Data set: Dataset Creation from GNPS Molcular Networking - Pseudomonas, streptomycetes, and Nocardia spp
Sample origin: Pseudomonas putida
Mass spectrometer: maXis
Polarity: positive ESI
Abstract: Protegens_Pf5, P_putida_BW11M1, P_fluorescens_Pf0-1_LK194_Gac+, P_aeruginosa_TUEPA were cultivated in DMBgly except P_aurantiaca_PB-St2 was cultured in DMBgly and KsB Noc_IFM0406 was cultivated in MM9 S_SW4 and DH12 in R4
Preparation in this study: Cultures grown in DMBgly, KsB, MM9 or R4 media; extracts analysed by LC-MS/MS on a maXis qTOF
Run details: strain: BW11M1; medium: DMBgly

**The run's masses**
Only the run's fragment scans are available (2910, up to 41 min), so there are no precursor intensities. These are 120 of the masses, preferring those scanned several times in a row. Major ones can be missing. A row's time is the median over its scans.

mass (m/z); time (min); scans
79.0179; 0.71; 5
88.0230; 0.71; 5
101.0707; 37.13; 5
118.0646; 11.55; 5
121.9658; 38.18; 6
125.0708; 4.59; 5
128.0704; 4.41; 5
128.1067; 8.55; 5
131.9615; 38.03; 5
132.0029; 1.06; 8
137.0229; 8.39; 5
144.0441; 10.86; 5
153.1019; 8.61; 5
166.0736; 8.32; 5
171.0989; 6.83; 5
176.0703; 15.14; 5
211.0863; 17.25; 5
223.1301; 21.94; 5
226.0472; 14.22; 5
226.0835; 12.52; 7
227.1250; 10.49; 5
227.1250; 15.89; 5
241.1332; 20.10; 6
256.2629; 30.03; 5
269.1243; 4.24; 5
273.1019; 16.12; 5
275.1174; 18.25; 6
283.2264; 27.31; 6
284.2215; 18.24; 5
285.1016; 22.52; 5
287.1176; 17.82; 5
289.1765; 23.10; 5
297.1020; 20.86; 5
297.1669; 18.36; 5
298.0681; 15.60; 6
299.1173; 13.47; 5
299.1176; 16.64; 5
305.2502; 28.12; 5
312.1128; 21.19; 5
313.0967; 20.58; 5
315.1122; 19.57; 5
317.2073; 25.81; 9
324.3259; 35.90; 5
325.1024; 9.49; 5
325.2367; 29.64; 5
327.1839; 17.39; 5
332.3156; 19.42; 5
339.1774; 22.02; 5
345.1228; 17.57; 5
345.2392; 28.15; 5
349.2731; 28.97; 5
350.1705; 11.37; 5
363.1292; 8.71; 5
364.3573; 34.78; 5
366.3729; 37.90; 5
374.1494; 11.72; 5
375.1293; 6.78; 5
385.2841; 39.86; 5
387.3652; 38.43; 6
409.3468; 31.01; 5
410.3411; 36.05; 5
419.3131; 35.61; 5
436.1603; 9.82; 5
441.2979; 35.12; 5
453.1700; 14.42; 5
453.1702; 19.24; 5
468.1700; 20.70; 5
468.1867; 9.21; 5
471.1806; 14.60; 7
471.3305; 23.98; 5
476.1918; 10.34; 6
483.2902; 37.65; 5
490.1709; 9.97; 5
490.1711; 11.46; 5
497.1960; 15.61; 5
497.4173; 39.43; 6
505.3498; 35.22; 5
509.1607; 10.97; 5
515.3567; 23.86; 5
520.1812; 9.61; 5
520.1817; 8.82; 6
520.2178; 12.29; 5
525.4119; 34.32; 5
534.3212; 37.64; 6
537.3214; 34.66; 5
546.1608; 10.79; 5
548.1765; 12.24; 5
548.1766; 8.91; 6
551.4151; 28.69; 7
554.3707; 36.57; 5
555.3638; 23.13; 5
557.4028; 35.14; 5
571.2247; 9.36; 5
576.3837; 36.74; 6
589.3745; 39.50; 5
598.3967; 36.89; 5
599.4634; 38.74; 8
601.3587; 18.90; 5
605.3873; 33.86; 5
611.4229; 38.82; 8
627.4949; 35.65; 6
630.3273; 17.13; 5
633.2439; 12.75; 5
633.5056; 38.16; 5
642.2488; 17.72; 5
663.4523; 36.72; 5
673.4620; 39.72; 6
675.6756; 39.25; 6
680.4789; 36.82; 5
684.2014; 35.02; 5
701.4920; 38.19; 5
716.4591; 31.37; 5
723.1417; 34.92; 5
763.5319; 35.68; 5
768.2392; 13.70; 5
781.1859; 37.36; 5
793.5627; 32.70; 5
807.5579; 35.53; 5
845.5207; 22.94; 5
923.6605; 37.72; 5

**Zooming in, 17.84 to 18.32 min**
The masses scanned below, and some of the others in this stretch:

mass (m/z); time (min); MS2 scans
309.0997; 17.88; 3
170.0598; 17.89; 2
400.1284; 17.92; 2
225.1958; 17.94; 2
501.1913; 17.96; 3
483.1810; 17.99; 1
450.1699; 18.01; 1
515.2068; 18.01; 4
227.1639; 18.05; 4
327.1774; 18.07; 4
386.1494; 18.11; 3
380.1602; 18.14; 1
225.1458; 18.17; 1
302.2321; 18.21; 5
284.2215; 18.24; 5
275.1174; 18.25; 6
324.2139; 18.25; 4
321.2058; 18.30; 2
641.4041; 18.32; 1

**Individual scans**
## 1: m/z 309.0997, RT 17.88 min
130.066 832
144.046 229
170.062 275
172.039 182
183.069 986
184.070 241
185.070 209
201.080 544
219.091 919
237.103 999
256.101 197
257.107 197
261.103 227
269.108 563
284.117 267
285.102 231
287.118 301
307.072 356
The ion is C19H14N2NaO+. Another ion of the same compound would help confirm this.

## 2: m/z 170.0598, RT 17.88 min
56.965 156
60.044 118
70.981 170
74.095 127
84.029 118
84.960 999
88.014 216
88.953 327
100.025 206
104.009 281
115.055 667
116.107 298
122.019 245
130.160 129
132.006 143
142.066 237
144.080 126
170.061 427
Tentative composition C11H8NO+. Some main peaks are unassigned, so the spectrum may be mixed.

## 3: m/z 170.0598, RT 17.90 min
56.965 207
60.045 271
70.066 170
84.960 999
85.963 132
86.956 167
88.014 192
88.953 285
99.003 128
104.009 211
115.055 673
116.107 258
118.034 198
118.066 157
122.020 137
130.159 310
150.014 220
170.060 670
Fragments with one fitting formula: 118.066 C8H8N+, 115.055 C9H7+, 60.045 C2H6NO+.

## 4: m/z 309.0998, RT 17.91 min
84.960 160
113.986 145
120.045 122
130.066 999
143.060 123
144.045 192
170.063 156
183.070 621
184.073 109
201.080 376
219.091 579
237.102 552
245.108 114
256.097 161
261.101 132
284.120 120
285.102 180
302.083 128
The ion is C19H14N2NaO+. Another ion of the same compound would help confirm this.

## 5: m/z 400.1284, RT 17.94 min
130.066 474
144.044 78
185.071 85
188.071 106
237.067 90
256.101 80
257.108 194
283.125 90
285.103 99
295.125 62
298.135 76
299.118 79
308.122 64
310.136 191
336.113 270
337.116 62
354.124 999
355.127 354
Likely formula C23H17N3O4 ([M+H]+, ion C23H18N3O4+).
Fragment ions: m/z 130.066 C9H8N+ | m/z 144.044 C9H6NO+ | m/z 185.071 C11H9N2O+ | m/z 188.071 C11H10NO2+ | m/z 237.067 C14H9N2O2+ loss of C9H9NO2 | m/z 257.108 C18H13N2+ loss of C5H5NO4 | m/z 285.103 C19H13N2O+ loss of C4H5NO3 | m/z 295.125 C21H15N2+ loss of C2H3NO4 | m/z 298.135 C20H16N3+ loss of C3H2O4 | m/z 299.118 C20H15N2O+ loss of C3H3NO3 | m/z 336.113 C22H14N3O+ loss of CH2O2 + H2O | m/z 354.124 C22H16N3O2+ loss of CH2O2

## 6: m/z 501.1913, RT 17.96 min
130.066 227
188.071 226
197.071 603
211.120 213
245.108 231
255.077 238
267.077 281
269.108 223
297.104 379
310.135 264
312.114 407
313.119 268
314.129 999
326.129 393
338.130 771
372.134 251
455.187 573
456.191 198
Likely formula C31H24N4O3 ([M+H]+, ion C31H25N4O3+).
Fragment ions: m/z 130.066 C9H8N+ | m/z 188.071 C11H10NO2+ | m/z 197.071 C12H9N2O+ | m/z 245.108 C17H13N2+ | m/z 255.077 C14H11N2O3+ | m/z 267.077 C15H11N2O3+ | m/z 269.108 C19H13N2+ | m/z 297.104 C20H13N2O+ | m/z 310.135 C21H16N3+ loss of C10H9NO3 | m/z 312.114 C20H14N3O+ loss of C11H11NO2 | m/z 314.129 C20H16N3O+ loss of C11H9NO2 | m/z 326.129 C21H16N3O+ loss of C10H9NO2 | m/z 338.130 C22H16N3O+ loss of C9H9NO2 | m/z 372.134 C22H18N3O3+ loss of C9H7N | m/z 455.187 C30H23N4O+ loss of CH2O2

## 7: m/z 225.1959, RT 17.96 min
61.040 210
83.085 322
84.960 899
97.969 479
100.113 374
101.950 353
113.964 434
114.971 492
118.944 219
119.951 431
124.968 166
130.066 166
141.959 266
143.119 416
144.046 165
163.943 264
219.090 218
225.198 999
Fragments with one fitting formula: 100.113 C6H14N+, 83.085 C6H11+.

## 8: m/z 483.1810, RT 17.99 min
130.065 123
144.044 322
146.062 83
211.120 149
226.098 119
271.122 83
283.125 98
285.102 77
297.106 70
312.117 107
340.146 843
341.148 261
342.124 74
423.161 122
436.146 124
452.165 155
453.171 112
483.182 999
The ion is C31H23N4O2+. Another ion of the same compound would help confirm this.
Fragment ions: m/z 130.065 C9H8N+ | m/z 144.044 C9H6NO+ | m/z 226.098 C13H12N3O+ | m/z 340.146 C22H18N3O+ loss of C9H5NO | m/z 342.124 C21H16N3O2+ loss of C10H7N | m/z 423.161 C29H19N4+ loss of C2H4O2 | m/z 436.146 C30H18N3O+ loss of CH5NO | m/z 452.165 C30H20N4O+• | m/z 453.171 C30H21N4O+ loss of CH2O | m/z 483.182 C31H23N4O2+ (precursor)

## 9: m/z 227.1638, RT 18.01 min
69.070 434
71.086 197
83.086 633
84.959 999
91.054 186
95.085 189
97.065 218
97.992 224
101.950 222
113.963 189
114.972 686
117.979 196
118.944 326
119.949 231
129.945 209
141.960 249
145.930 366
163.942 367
Fragments with one fitting formula: 97.065 C6H9O+, 95.085 C7H11+, 83.086 C6H11+, 71.086 C5H11+, 69.070 C5H9+.

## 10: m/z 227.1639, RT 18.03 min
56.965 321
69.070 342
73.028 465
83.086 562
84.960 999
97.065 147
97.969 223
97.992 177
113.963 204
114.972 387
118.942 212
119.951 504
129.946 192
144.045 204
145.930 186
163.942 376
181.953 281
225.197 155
Tentative composition C13H23O3+. This scan alone may not settle the call. Some main peaks are unassigned, so the spectrum may be mixed.

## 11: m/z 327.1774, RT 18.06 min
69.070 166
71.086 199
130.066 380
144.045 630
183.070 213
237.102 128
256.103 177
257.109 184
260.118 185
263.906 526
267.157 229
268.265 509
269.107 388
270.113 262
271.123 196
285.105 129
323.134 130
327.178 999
Neutral losses: C2H4O2 to 267.157. Fragments with one fitting formula: 71.086 C5H11+, 69.070 C5H9+.

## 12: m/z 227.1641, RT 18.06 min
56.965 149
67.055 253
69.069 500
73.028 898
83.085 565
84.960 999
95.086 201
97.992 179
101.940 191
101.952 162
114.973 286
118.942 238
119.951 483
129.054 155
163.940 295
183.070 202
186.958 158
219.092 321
Tentative composition C13H23O3+. Some main peaks are unassigned, so the spectrum may be mixed.

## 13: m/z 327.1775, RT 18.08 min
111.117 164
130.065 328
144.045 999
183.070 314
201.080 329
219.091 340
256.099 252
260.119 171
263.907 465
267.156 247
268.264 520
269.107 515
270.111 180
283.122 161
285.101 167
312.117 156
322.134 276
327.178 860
Fragments with one fitting formula: 130.065 C9H8N+, 111.117 C8H15+. Commonly read as 130.065 (indole methylene), though other structures fit.

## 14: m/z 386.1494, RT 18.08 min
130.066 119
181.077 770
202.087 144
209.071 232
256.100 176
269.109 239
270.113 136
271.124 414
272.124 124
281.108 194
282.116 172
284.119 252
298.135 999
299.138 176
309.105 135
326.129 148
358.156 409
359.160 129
Probably not a sample metabolite as such: calcium adduct ion, CaC17H27N2O4Na+.

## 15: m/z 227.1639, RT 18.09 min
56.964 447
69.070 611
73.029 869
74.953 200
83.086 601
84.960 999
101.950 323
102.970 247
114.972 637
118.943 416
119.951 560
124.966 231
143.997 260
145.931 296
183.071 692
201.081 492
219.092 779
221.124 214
Tentative composition C13H23O3+. This scan alone may not settle the call. Some main peaks are unassigned, so the spectrum may be mixed.

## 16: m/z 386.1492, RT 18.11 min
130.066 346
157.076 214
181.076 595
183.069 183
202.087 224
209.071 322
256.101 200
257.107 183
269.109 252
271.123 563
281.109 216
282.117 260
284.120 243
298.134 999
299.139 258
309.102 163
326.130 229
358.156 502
Probably not a sample metabolite as such: calcium adduct ion, CaC17H27N2O4Na+.

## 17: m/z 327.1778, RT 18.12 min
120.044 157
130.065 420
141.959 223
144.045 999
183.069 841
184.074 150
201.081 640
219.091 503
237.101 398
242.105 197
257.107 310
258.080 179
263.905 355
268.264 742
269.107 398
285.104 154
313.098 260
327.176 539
Fragments with one fitting formula: 130.065 C9H8N+. Commonly read as 130.065 (indole methylene), though other structures fit.

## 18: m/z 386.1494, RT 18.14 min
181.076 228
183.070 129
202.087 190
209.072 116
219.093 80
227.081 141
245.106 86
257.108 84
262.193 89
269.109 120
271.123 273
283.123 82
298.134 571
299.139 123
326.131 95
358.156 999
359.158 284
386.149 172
Probably not a sample metabolite as such: calcium adduct ion, CaC17H27N2O4Na+.

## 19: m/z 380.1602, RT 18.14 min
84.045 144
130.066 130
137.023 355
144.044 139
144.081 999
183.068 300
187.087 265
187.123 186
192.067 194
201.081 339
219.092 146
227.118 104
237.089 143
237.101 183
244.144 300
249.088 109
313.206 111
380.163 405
Fragments with one fitting formula: 144.081 C10H10N+, 84.045 C4H6NO+.

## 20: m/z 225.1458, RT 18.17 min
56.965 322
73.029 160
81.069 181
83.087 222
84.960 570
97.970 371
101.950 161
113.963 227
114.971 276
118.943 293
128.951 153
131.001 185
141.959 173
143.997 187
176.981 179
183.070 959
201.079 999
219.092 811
Fragments with one fitting formula: 73.029 C3H5O2+.

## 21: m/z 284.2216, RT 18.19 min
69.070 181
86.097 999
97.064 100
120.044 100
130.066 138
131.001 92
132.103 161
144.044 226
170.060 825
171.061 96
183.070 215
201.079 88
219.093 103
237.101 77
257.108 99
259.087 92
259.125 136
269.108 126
The ion is C16H30NO3+. This scan alone may not settle the call.

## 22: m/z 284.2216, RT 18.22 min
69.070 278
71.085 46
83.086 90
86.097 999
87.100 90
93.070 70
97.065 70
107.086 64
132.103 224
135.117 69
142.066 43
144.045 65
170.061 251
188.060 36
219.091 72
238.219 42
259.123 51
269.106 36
The ion is C16H30NO3+. Likely class: Carboxylic acids and derivatives.
Fragment ions: m/z 69.070 C5H9+ | m/z 71.085 C5H11+ | m/z 83.086 C6H11+ | m/z 86.097 C5H12N+ loss of C11H18O3 | m/z 93.070 C7H9+ loss of C9H21NO3 | m/z 97.065 C6H9O+ loss of C10H21NO2 | m/z 107.086 C8H11+ loss of C8H19NO3 | m/z 132.103 C6H14NO2+ loss of C10H16O | m/z 135.117 C10H15+ loss of C6H15NO3

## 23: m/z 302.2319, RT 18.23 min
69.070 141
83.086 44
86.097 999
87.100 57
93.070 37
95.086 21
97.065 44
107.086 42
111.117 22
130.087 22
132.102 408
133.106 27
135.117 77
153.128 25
Likely formula C16H31NO4 ([M+H]+, ion C16H32NO4+). Likely class: Carboxylic acids and derivatives.
Fragment ions: m/z 69.070 C5H9+ | m/z 83.086 C6H11+ | m/z 86.097 C5H12N+ | m/z 97.065 C6H9O+ | m/z 107.086 C8H11+ | m/z 132.102 C6H14NO2+ loss of C10H18O2 | m/z 135.117 C10H15+

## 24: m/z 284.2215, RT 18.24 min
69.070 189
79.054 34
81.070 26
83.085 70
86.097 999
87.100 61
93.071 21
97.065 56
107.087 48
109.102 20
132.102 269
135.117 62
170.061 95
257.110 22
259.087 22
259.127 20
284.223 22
Likely formula C16H29NO3 ([M+H]+, ion C16H30NO3+). Likely class: Carboxylic acids and derivatives.
Fragment ions: m/z 69.070 C5H9+ | m/z 83.085 C6H11+ | m/z 86.097 C5H12N+ loss of C11H18O3 | m/z 97.065 C6H9O+ loss of C10H21NO2 | m/z 107.087 C8H11+ loss of C8H19NO3 | m/z 132.102 C6H14NO2+ loss of C10H16O | m/z 135.117 C10H15+ loss of C6H15NO3 | m/z 284.223 C16H30NO3+ (precursor)

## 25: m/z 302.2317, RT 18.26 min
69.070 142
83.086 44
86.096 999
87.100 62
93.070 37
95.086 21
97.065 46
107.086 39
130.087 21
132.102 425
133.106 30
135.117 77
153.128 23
Likely formula C16H31NO4 ([M+H]+, ion C16H32NO4+).
Fragment ions: m/z 69.070 C5H9+ | m/z 83.086 C6H11+ | m/z 86.096 C5H12N+ | m/z 97.065 C6H9O+ | m/z 132.102 C6H14NO2+ loss of C10H18O2 | m/z 135.117 C10H15+

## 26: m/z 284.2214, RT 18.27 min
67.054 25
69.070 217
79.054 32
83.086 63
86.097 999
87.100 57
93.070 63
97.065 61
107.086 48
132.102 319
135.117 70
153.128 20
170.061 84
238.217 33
Likely formula C16H29NO3 ([M+H]+, ion C16H30NO3+). Likely class: Carboxylic acids and derivatives.
Fragment ions: m/z 69.070 C5H9+ | m/z 83.086 C6H11+ | m/z 86.097 C5H12N+ loss of C11H18O3 | m/z 93.070 C7H9+ loss of C9H21NO3 | m/z 97.065 C6H9O+ loss of C10H21NO2 | m/z 107.086 C8H11+ loss of C8H19NO3 | m/z 132.102 C6H14NO2+ loss of C10H16O | m/z 135.117 C10H15+ loss of C6H15NO3

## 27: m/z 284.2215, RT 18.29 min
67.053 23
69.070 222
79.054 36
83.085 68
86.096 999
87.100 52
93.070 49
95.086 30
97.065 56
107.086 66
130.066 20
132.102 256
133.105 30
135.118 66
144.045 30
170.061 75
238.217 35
The ion is C16H30NO3+. Likely class: Carboxylic acids and derivatives.
Fragment ions: m/z 69.070 C5H9+ | m/z 83.085 C6H11+ | m/z 86.096 C5H12N+ loss of C11H18O3 | m/z 93.070 C7H9+ loss of C9H21NO3 | m/z 97.065 C6H9O+ loss of C10H21NO2 | m/z 107.086 C8H11+ loss of C8H19NO3 | m/z 132.102 C6H14NO2+ loss of C10H16O | m/z 135.118 C10H15+ loss of C6H15NO3

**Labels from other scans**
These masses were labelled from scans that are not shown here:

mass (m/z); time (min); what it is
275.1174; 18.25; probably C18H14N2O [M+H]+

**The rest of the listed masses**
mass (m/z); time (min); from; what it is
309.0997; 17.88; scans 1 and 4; probably C19H14N2NaO+
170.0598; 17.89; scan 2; tentatively C11H8NO+ (the spectrum may be mixed)
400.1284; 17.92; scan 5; probably C23H17N3O4 [M+H]+
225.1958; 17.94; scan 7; unassigned
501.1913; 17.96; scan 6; probably C31H24N4O3 [M+H]+
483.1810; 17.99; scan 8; probably C31H23N4O2+
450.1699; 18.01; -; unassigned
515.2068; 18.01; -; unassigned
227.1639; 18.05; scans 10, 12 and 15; tentatively C13H23O3+ (the spectrum may be mixed)
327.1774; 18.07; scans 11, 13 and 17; unassigned
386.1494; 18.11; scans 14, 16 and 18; probably a calcium adduct ion
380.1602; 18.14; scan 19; unassigned
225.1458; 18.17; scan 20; unassigned
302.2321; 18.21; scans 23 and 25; probably C16H31NO4 [M+H]+
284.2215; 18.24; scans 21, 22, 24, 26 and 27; probably C16H29NO3 [M+H]+
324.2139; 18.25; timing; probably [M+Na]+ of the molecule that gives 302.2321 (C16H31NO4)
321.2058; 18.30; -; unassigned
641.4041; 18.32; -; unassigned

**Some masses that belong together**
- At 18.21 min, 2 masses probably come from one molecule, C16H31NO4: 302.2321 [M+H]+ and 324.2139 [M+Na]+.